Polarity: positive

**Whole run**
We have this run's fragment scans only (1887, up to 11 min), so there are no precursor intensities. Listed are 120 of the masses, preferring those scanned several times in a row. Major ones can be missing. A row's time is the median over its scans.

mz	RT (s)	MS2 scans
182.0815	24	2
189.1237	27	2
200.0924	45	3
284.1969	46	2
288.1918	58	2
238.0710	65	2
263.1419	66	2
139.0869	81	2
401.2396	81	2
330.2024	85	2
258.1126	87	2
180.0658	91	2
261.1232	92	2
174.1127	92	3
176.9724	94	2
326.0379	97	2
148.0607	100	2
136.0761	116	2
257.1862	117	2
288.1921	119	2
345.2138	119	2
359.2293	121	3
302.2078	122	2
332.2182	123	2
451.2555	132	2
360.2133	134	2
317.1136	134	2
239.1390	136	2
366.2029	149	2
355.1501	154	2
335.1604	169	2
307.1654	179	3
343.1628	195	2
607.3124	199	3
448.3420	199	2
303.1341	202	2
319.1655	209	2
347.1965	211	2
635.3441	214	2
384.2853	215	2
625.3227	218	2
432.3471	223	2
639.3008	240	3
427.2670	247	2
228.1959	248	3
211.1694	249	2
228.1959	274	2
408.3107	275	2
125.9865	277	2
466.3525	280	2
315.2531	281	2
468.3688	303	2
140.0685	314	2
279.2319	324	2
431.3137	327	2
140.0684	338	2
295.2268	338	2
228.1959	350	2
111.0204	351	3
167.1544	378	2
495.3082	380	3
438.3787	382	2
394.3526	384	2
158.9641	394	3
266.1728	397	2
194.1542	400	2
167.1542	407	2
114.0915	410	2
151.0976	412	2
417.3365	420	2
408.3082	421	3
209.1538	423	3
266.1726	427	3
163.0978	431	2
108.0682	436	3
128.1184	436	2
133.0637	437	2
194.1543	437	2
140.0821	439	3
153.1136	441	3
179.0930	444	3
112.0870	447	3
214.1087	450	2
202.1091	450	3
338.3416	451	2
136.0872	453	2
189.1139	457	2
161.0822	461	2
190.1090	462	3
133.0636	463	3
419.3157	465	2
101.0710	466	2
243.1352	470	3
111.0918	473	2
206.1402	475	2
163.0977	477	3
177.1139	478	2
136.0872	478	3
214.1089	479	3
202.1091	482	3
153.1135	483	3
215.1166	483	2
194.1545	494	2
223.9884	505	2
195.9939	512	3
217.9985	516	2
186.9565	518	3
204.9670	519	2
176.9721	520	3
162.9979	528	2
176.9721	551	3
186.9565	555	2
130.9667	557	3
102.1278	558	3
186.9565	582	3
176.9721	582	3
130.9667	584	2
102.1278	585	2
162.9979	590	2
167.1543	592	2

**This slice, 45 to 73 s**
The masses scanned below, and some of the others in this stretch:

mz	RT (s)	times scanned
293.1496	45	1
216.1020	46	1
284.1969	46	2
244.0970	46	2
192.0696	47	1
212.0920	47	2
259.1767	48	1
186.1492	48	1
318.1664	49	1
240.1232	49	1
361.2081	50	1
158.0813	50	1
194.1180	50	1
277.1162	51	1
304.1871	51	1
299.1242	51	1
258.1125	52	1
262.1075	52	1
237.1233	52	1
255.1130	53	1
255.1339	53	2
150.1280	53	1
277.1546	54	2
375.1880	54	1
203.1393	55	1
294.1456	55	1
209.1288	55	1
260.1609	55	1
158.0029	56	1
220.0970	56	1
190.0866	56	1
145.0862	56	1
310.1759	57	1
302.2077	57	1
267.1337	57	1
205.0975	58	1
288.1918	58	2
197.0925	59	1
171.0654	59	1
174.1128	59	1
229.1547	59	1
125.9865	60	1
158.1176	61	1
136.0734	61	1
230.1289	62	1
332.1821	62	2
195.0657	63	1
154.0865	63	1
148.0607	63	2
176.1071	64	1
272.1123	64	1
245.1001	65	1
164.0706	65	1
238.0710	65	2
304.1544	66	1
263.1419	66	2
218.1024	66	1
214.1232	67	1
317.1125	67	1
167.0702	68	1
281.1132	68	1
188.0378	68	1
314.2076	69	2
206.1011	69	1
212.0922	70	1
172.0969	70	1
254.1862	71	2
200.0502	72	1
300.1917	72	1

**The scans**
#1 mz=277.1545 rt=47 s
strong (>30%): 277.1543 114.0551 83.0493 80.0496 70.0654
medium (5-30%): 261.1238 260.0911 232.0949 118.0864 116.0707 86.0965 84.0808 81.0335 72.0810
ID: Tentatively O=C(O)C1CCCN1C(=O)CCCC[n+]1ccccc1 (C15H21N2O3, [M]+). Class: Carboxylic acids and derivatives. This scan alone may not settle the call.
Candidates for C15H21N2O3 [M]+, with the chance of each: O=C(O)C1CCCN1C(=O)CCCC[n+]1ccccc1: 59%; none of these: 41%
Peak formulas, by exact mass: 277.1543 = C15H21N2O3+ (precursor); 261.1238 = C14H17N2O3+ (loss of CH4); 118.0864 = C5H12NO2+; 116.0707 = C5H10NO2+; 114.0551 = C5H8NO2+; 86.0965 = C5H12N+; 84.0808 = C5H10N+; 83.0493 = C5H7O+; 81.0335 = C5H5O+; 80.0496 = C5H6N+; 72.0810 = C4H10N+; 70.0654 = C4H8N+

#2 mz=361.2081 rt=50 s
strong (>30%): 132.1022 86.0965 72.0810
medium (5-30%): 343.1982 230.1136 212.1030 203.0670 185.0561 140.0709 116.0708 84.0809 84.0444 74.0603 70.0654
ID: Ion C15H29N4O6+, likely [M+H]+ of C15H28N4O6; structure open.
Peak formulas, by exact mass: 343.1982 = C15H27N4O5+ (loss of H2O); 230.1136 = C9H16N3O4+; 212.1030 = C9H14N3O3+; 203.0670 = C7H11N2O5+; 185.0561 = C7H9N2O4+; 140.0709 = C7H10NO2+; 132.1022 = C6H14NO2+; 116.0708 = C5H10NO2+; 86.0965 = C5H12N+; 84.0809 = C5H10N+; 84.0444 = C4H6NO+; 74.0603 = C3H8NO+; 72.0810 = C4H10N+; 70.0654 = C4H8N+

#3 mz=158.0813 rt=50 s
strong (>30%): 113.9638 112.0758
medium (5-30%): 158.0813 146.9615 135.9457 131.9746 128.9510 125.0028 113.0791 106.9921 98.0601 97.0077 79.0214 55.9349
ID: Ion C7H12NO3+, likely [M+H]+ of C7H11NO3; structure open.
Peak formulas, by exact mass: 158.0813 = C7H12NO3+ (precursor); 112.0758 = C6H10NO+ (loss of CH2O2); 98.0601 = C5H8NO+ (loss of C2H4O2)

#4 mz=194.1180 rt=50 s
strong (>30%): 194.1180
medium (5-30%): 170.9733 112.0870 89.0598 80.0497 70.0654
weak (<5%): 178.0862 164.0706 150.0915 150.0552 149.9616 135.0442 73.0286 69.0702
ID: Tentative composition C11H16NO2+.
Candidates for C11H16NO2 [M]+, with the chance of each: 6-pyridin-1-ium-1-ylhexanoic acid, O=C(O)CCCCC[n+]1ccccc1: 10%; none of these: 90%
Peak formulas, by exact mass: 194.1180 = C11H16NO2+ (precursor); 178.0862 = C10H12NO2+ (loss of CH4); 164.0706 = C9H10NO2+ (loss of C2H6); 150.0915 = C9H12NO+ (loss of C2H4O); 150.0552 = C8H8NO2+ (loss of C3H8); 135.0442 = C8H7O2+ (loss of C3H9N); 80.0497 = C5H6N+; 73.0286 = C3H5O2+; 70.0654 = C4H8N+; 69.0702 = C5H9+

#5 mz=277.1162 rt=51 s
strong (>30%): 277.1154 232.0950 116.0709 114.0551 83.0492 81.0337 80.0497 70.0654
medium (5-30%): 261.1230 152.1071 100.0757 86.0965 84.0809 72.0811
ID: Tentative composition C12H18N2NaO4+. This scan alone may not settle the call.
Peak formulas, by exact mass: 277.1154 = C12H18N2NaO4+ (precursor); 232.0950 = C11H15NNaO3+ (loss of CH3NO); 152.1071 = C9H14NO+; 116.0709 = C5H10NO2+; 114.0551 = C5H8NO2+; 100.0757 = C5H10NO+; 86.0965 = C5H12N+; 84.0809 = C5H10N+; 83.0492 = C5H7O+; 81.0337 = C5H5O+; 80.0497 = C5H6N+; 72.0811 = C4H10N+; 70.0654 = C4H8N+

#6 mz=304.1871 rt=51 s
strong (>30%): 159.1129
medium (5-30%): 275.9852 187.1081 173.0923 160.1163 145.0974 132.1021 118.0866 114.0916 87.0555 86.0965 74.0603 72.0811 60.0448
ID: [M+H]+ of C13H25N3O5; a weak lead is Ser-Val-Val, CC(C)C(NC(=O)C(NC(=O)C(N)CO)C(C)C)C(=O)O or something close to it.
Peak formulas, by exact mass: 187.1081 = C8H15N2O3+; 173.0923 = C7H13N2O3+; 159.1129 = C7H15N2O2+; 145.0974 = C6H13N2O2+; 132.1021 = C6H14NO2+; 118.0866 = C5H12NO2+; 114.0916 = C6H12NO+; 87.0555 = C3H7N2O+; 86.0965 = C5H12N+; 74.0603 = C3H8NO+; 72.0811 = C4H10N+; 60.0448 = C2H6NO+

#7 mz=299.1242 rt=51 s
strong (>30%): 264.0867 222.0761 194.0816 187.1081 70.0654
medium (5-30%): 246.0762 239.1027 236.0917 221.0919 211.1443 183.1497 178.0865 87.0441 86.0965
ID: Tentative composition C13H19N2O6+.
Candidates for C13H15NO6 [M+NH4]+, with the chance of each: O=C(O)CCc1cc(O)c2n(c1=O)C(C(=O)O)CCC2: 16%; none of these: 84%
Peak formulas, by exact mass: 264.0867 = C13H14NO5+ (loss of H2O + NH3); 246.0762 = C13H12NO4+ (loss of 2 H2O + NH3); 239.1027 = C11H15N2O4+ (loss of C2H4O2); 236.0917 = C12H14NO4+ (loss of CH5NO2); 222.0761 = C11H12NO4+ (loss of C2H7NO2); 221.0919 = C11H13N2O3+ (loss of C2H6O3); 211.1443 = C11H19N2O2+ (loss of C2O4); 194.0816 = C10H12NO3+; 187.1081 = C8H15N2O3+; 183.1497 = C10H19N2O+; 178.0865 = C10H12NO2+; 87.0441 = C4H7O2+; 86.0965 = C5H12N+; 70.0654 = C4H8N+

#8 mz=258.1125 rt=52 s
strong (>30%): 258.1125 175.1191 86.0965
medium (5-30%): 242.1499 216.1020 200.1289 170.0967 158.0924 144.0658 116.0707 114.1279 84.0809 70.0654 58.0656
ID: Tentative composition C15H16NO3+.

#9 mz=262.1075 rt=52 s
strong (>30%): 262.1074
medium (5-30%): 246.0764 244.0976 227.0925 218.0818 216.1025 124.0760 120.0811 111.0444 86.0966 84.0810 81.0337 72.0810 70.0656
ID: Ion C14H16NO4+, likely [M+H]+ of C14H15NO4; structure open.
Candidates for C14H15NO4 [M+H]+, with the chance of each: 2-(furan-2-ylmethylamino)-3-(4-hydroxyphenyl)propanoic acid, O=C(O)C(Cc1ccc(O)cc1)NCc1ccco1: 5%; O=Cc1ccc(CO)n1CCc1ccc(O)c(O)c1: 5%; none of these: 90%
Peak formulas, by exact mass: 262.1074 = C14H16NO4+ (precursor); 246.0764 = C13H12NO4+ (loss of CH4); 244.0976 = C14H14NO3+ (loss of H2O); 218.0818 = C12H12NO3+ (loss of C2H4O); 216.1025 = C13H14NO2+ (loss of CH2O2); 124.0760 = C7H10NO+; 120.0811 = C8H10N+; 111.0444 = C6H7O2+; 84.0810 = C5H10N+; 81.0337 = C5H5O+; 72.0810 = C4H10N+; 70.0656 = C4H8N+

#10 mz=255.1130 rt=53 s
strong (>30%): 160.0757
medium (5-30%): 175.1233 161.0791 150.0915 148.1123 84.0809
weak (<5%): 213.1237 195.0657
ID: Candidate ion formulas, none certain: C15H15N2O2+, score 0.68. If right, neutral C15H14N2O2, [M+H]+. If C15H15N2O2+: peaks explained: 160.0757 C10H10NO+, 150.0915 C9H12NO+, 84.0809 C5H10N+.

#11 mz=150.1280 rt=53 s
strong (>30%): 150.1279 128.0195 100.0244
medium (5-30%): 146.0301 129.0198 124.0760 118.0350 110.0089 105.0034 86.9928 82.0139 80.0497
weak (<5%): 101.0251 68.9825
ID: Tentative composition C10H16N+. The call may need more than this one scan. Some main peaks are unassigned, so the spectrum may be mixed.

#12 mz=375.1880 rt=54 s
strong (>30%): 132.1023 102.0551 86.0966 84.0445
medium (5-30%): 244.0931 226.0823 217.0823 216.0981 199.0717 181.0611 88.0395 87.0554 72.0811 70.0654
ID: Ion C15H27N4O7+, likely [M+H]+ of C15H26N4O7; structure open.
Candidates for C15H26N4O7 [M+H]+, with the chance of each: Asn-Glu-Ile, CCC(C)C(NC(=O)C(CCC(=O)O)NC(=O)C(N)CC(N)=O)C(=O)O: 9%; Asn-Glu-Leu, CC(C)CC(NC(=O)C(CCC(=O)O)NC(=O)C(N)CC(N)=O)C(=O)O: 6%; none of these: 85%
Peak formulas, by exact mass: 244.0931 = C9H14N3O5+; 226.0823 = C9H12N3O4+; 217.0823 = C8H13N2O5+; 216.0981 = C8H14N3O4+; 199.0717 = C8H11N2O4+; 181.0611 = C8H9N2O3+; 132.1023 = C6H14NO2+; 102.0551 = C4H8NO2+; 88.0395 = C3H6NO2+; 87.0554 = C3H7N2O+; 86.0966 = C5H12N+; 84.0445 = C4H6NO+; 72.0811 = C4H10N+; 70.0654 = C4H8N+

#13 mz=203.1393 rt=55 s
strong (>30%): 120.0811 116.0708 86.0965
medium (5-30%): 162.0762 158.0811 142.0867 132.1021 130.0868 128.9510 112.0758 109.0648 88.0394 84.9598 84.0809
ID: Ion C9H19N2O3+, likely [M+H]+ of C9H18N2O3; structure open.
Candidates for C9H18N2O3 [M+H]+, with the chance of each: Ala-Ile, CCC(C)C(NC(=O)C(C)N)C(=O)O: 6%; Ala-Leu, CC(C)CC(NC(=O)C(C)N)C(=O)O: 4%; none of these: 90%
Peak formulas, by exact mass: 158.0811 = C7H12NO3+ (loss of C2H7N); 142.0867 = C7H12NO2+ (loss of C2H7NO); 132.1021 = C6H14NO2+ (loss of C3H5NO); 130.0868 = C6H12NO2+ (loss of C3H7NO); 120.0811 = C8H10N+; 116.0708 = C5H10NO2+ (loss of C4H9NO); 112.0758 = C6H10NO+ (loss of C3H9NO2); 109.0648 = C7H9O+; 88.0394 = C3H6NO2+; 86.0965 = C5H12N+; 84.0809 = C5H10N+

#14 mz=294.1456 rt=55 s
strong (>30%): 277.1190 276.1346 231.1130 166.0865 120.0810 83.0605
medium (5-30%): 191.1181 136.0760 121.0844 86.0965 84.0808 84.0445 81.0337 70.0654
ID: [M+H]+ of C14H19N3O4; a weak lead is Gln-Phe, NC(=O)CCC(N)C(=O)NC(Cc1ccccc1)C(=O)O or something close to it. Class: Carboxylic acids and derivatives.
Peak formulas, by exact mass: 277.1190 = C14H17N2O4+ (loss of NH3); 276.1346 = C14H18N3O3+ (loss of H2O); 231.1130 = C13H15N2O2+ (loss of CH5NO2); 191.1181 = C11H15N2O+; 166.0865 = C9H12NO2+; 136.0760 = C8H10NO+; 120.0810 = C8H10N+; 86.0965 = C5H12N+; 84.0808 = C5H10N+; 84.0445 = C4H6NO+; 83.0605 = C4H7N2+; 81.0337 = C5H5O+; 70.0654 = C4H8N+

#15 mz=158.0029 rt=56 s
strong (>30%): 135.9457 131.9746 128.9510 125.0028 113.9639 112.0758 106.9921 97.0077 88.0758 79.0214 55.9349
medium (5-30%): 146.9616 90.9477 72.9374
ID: Reads as iron adduct ion (FeC5H10O2+).

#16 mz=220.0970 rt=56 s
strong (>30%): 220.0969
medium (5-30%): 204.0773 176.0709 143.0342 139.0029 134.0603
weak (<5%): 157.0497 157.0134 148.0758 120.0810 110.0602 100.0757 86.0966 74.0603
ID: Ion formula C12H14NO3+; adduct and structure open.
Peak formulas, by exact mass: 220.0969 = C12H14NO3+ (precursor); 176.0709 = C10H10NO2+ (loss of C2H4O); 148.0758 = C9H10NO+ (loss of C3H4O2); 134.0603 = C8H8NO+ (loss of C4H6O2); 120.0810 = C8H10N+; 110.0602 = C6H8NO+; 100.0757 = C5H10NO+; 74.0603 = C3H8NO+

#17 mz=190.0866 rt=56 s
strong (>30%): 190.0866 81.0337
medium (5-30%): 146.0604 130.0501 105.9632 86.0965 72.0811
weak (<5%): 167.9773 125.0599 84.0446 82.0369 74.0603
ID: Tentative composition C11H12NO2+.
Peak formulas, by exact mass: 190.0866 = C11H12NO2+ (precursor); 146.0604 = C9H8NO+ (loss of C2H4O); 125.0599 = C7H9O2+ (loss of C4H3N); 84.0446 = C4H6NO+; 81.0337 = C5H5O+; 74.0603 = C3H8NO+

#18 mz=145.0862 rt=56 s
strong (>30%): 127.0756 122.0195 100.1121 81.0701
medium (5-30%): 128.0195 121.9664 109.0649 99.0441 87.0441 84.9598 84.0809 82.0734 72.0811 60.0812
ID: Neutral losses: H2O to 127.0756, 2 H2O to 109.0649, CH2O2 + H2O to 81.0701. Low-mass fragments fit 127.0756 C7H11O2+, 99.0441 C5H7O2+, 87.0441 C4H7O2+, 84.0809 C5H10N+, 81.0701 C6H9+, 72.0811 C4H10N+.

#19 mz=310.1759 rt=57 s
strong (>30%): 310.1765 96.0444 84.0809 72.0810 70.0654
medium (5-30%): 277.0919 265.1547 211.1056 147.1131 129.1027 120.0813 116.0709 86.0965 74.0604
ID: Tentative composition C15H24N3O4+.
Peak formulas, by exact mass: 310.1765 = C15H24N3O4+ (precursor); 265.1547 = C14H21N2O3+ (loss of CH3NO); 147.1131 = C6H15N2O2+; 129.1027 = C6H13N2O+; 120.0813 = C8H10N+; 116.0709 = C5H10NO2+; 96.0444 = C5H6NO+; 86.0965 = C5H12N+; 84.0809 = C5H10N+; 74.0604 = C3H8NO+; 72.0810 = C4H10N+; 70.0654 = C4H8N+

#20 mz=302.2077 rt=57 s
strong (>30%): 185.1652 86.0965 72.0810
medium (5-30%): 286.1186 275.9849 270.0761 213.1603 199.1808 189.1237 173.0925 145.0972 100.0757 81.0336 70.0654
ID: [M+H]+ of C14H27N3O4; a weak lead is Val-Ala-Ile, CCC(C)C(NC(=O)C(C)NC(=O)C(N)C(C)C)C(=O)O or something close to it. Class: Polypeptides.
Peak formulas, by exact mass: 213.1603 = C11H21N2O2+ (loss of C3H7NO2); 199.1808 = C11H23N2O+; 189.1237 = C8H17N2O3+; 185.1652 = C10H21N2O+; 173.0925 = C7H13N2O3+; 145.0972 = C6H13N2O2+; 100.0757 = C5H10NO+; 86.0965 = C5H12N+; 81.0336 = C5H5O+; 72.0810 = C4H10N+; 70.0654 = C4H8N+

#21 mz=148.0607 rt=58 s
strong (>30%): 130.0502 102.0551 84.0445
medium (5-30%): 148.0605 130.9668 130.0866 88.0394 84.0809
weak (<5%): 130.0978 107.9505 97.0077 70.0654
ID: C5H9NO4, seen as [M+H]+; assigned to glutamic acid, NC(CCC(=O)O)C(=O)O. Class: Carboxylic acids and derivatives.
Candidates for C5H9NO4 [M+H]+, with the chance of each: glutamic acid, NC(CCC(=O)O)C(=O)O: 91%; none of these: 9%
Peak formulas, by exact mass: 148.0605 = C5H10NO4+ (precursor); 130.0502 = C5H8NO3+ (loss of H2O); 102.0551 = C4H8NO2+ (loss of CH2O2); 88.0394 = C3H6NO2+ (loss of C2H4O2); 84.0445 = C4H6NO+ (loss of CH2O2 + H2O); 70.0654 = C4H8N+ (loss of CH2O4)

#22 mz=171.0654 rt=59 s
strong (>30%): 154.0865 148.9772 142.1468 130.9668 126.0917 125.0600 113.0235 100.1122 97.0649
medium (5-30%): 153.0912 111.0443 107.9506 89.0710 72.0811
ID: Neutral losses: CH2O2 to 125.0600, C2H4O2 to 111.0443, C2H2O3 to 97.0649. Low-mass fragments fit 125.0600 C7H9O2+, 113.0235 C5H5O3+, 111.0443 C6H7O2+, 97.0649 C6H9O+, 89.0710 C3H9N2O+.

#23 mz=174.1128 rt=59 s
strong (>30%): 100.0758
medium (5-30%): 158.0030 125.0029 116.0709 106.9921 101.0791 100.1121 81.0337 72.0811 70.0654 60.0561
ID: Tentative composition C8H16NO3+.
Peak formulas, by exact mass: 116.0709 = C5H10NO2+ (loss of C3H6O); 100.1121 = C6H14N+ (loss of C2H2O3); 100.0758 = C5H10NO+ (loss of C3H6O2); 81.0337 = C5H5O+; 72.0811 = C4H10N+; 70.0654 = C4H8N+

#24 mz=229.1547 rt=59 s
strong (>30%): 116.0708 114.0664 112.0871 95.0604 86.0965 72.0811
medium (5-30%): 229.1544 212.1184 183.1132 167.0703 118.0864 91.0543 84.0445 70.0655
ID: [M+H]+ of C11H20N2O3; a weak lead is Leucylproline, CC(C)CC(N)C(=O)N1CCCC1C(=O)O or something close to it. Class: Carboxylic acids and derivatives.
Candidates for C11H20N2O3 [M+H]+, with the chance of each: Leucylproline, CC(C)CC(N)C(=O)N1CCCC1C(=O)O: 23%; H-Ile-Pro-OH, CCC(C)C(N)C(=O)N1CCCC1C(=O)O: 4%; none of these: 73%
Peak formulas, by exact mass: 229.1544 = C11H21N2O3+ (precursor); 183.1132 = C9H15N2O2+ (loss of C2H6O); 118.0864 = C5H12NO2+; 116.0708 = C5H10NO2+; 95.0604 = C5H7N2+; 91.0543 = C7H7+; 86.0965 = C5H12N+; 84.0445 = C4H6NO+; 72.0811 = C4H10N+; 70.0655 = C4H8N+

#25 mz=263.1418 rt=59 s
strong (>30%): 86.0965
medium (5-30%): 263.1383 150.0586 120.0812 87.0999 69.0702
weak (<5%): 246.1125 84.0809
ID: Likely Leu-met, CSCCC(NC(=O)C(N)CC(C)C)C(=O)O or a close isomer (C11H22N2O3S, [M+H]+). Class: Carboxylic acids and derivatives.
Candidates for C11H22N2O3S [M+H]+, with the chance of each: Leu-met, CSCCC(NC(=O)C(N)CC(C)C)C(=O)O: 14%; H-Ile-Met-OH, CCC(C)C(N)C(=O)NC(CCSC)C(=O)O: 7%; none of these: 79%
Peak formulas, by exact mass: 150.0586 = C5H12NO2S+; 120.0812 = C8H10N+; 86.0965 = C5H12N+; 84.0809 = C5H10N+; 69.0702 = C5H9+

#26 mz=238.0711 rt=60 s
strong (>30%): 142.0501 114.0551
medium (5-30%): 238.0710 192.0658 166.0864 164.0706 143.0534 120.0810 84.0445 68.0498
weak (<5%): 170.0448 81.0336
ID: Ion formula C11H12NO5+; adduct and structure open. Class: Carboxylic acids and derivatives.
Peak formulas, by exact mass: 238.0710 = C11H12NO5+ (precursor); 192.0658 = C10H10NO3+ (loss of CH2O2); 170.0448 = C7H8NO4+ (loss of C4H4O); 166.0864 = C9H12NO2+ (loss of C2O3); 164.0706 = C9H10NO2+ (loss of C2H2O3); 142.0501 = C6H8NO3+ (loss of C5H4O2); 120.0810 = C8H10N+; 114.0551 = C5H8NO2+; 84.0445 = C4H6NO+; 81.0336 = C5H5O+; 68.0498 = C4H6N+

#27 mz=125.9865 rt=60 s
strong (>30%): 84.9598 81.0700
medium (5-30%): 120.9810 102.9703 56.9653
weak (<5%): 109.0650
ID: Reads as calcium adduct ion (CaC3H4NO2+).

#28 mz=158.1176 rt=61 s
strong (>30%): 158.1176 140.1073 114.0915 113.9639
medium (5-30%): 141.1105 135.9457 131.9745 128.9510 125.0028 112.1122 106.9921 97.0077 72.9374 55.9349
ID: Ion formula C8H16NO2+; adduct and structure open.
Peak formulas, by exact mass: 158.1176 = C8H16NO2+ (precursor); 140.1073 = C8H14NO+ (loss of H2O); 114.0915 = C6H12NO+ (loss of C2H4O); 112.1122 = C7H14N+ (loss of CH2O2)

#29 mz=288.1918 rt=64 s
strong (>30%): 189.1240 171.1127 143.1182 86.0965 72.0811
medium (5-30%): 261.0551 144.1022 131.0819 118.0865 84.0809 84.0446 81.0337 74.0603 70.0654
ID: Ion C13H26N3O4+, likely [M+H]+ of C13H25N3O4; structure open.
Candidates for C13H25N3O4 [M+H]+, with the chance of each: Ala-Val-Val, CC(N)C(=O)NC(C(=O)NC(C(=O)O)C(C)C)C(C)C: 35%; Val-Ala-Val, CC(NC(=O)C(N)C(C)C)C(=O)NC(C(=O)O)C(C)C: 4%; none of these: 61%
Peak formulas, by exact mass: 189.1240 = C8H17N2O3+ (loss of C5H9NO); 171.1127 = C8H15N2O2+; 144.1022 = C7H14NO2+; 143.1182 = C7H15N2O+; 131.0819 = C5H11N2O2+; 118.0865 = C5H12NO2+; 86.0965 = C5H12N+; 84.0809 = C5H10N+; 84.0446 = C4H6NO+; 81.0337 = C5H5O+; 74.0603 = C3H8NO+; 72.0811 = C4H10N+; 70.0654 = C4H8N+

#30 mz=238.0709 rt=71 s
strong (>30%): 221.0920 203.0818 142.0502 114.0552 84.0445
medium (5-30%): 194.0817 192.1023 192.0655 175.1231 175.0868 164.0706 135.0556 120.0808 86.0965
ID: Ion C11H12NO5+, likely [M+H]+ of C11H11NO5; structure open.
Peak formulas, by exact mass: 194.0817 = C10H12NO3+ (loss of CO2); 192.0655 = C10H10NO3+ (loss of CH2O2); 164.0706 = C9H10NO2+ (loss of C2H2O3); 142.0502 = C6H8NO3+ (loss of C5H4O2); 120.0808 = C8H10N+; 114.0552 = C5H8NO2+; 84.0445 = C4H6NO+

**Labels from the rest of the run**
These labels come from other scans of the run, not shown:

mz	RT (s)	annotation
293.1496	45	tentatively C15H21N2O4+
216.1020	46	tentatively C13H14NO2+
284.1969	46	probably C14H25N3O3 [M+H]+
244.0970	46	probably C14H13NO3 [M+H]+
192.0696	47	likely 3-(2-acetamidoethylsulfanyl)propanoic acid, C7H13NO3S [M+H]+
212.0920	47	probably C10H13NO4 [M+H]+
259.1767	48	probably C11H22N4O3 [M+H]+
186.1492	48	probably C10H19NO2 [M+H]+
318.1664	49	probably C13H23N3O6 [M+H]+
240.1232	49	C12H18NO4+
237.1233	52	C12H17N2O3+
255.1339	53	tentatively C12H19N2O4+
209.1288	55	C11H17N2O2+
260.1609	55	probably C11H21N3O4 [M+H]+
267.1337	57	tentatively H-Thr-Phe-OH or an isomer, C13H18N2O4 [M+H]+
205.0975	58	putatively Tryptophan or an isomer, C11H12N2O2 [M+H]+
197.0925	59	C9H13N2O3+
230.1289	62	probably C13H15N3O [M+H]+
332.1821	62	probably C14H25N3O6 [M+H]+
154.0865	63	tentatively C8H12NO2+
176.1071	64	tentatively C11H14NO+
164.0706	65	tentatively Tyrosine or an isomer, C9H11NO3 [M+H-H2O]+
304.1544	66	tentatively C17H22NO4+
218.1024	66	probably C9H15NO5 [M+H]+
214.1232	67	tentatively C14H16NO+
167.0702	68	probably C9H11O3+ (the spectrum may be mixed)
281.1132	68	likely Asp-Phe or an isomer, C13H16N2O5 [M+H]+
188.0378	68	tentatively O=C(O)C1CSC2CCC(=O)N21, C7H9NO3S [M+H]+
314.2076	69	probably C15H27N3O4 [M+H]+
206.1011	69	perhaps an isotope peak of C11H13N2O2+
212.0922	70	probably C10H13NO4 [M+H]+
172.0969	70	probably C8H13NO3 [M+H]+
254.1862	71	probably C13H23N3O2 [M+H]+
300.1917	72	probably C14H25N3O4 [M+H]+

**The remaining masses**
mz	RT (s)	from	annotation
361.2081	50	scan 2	probably C15H28N4O6 [M+H]+
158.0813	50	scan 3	probably C7H11NO3 [M+H]+
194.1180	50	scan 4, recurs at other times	tentatively C11H16NO2+ (perhaps background, or a peak's tail)
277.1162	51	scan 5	tentatively C12H18N2NaO4+
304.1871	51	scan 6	tentatively Ser-Val-Val or an isomer, C13H25N3O5 [M+H]+
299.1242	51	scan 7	tentatively C13H19N2O6+
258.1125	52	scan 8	tentatively C15H16NO3+
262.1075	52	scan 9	probably C14H15NO4 [M+H]+
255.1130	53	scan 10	unassigned
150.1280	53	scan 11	tentatively C10H16N+ (the spectrum may be mixed)
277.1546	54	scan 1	tentatively O=C(O)C1CCCN1C(=O)CCCC[n+]1ccccc1, C15H21N2O3 [M]+
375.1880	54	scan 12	probably C15H26N4O7 [M+H]+
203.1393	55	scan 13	probably C9H18N2O3 [M+H]+
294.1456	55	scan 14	tentatively Gln-Phe or an isomer, C14H19N3O4 [M+H]+
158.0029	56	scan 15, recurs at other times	probably an iron adduct ion (perhaps background, or a peak's tail)
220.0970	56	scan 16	C12H14NO3+
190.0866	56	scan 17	tentatively C11H12NO2+
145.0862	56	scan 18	unassigned
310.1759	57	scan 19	tentatively C15H24N3O4+
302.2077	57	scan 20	tentatively Val-Ala-Ile or an isomer, C14H27N3O4 [M+H]+
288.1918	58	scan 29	probably C13H25N3O4 [M+H]+
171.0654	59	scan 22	unassigned
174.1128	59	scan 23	tentatively C8H16NO3+
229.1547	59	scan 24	tentatively Leucylproline or an isomer, C11H20N2O3 [M+H]+
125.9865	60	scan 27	probably a calcium adduct ion
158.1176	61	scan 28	C8H16NO2+
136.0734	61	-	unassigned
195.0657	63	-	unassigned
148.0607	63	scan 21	glutamic acid, C5H9NO4 [M+H]+
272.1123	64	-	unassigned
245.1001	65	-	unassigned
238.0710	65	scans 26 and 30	probably C11H11NO5 [M+H]+
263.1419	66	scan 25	likely Leu-met or an isomer, C11H22N2O3S [M+H]+
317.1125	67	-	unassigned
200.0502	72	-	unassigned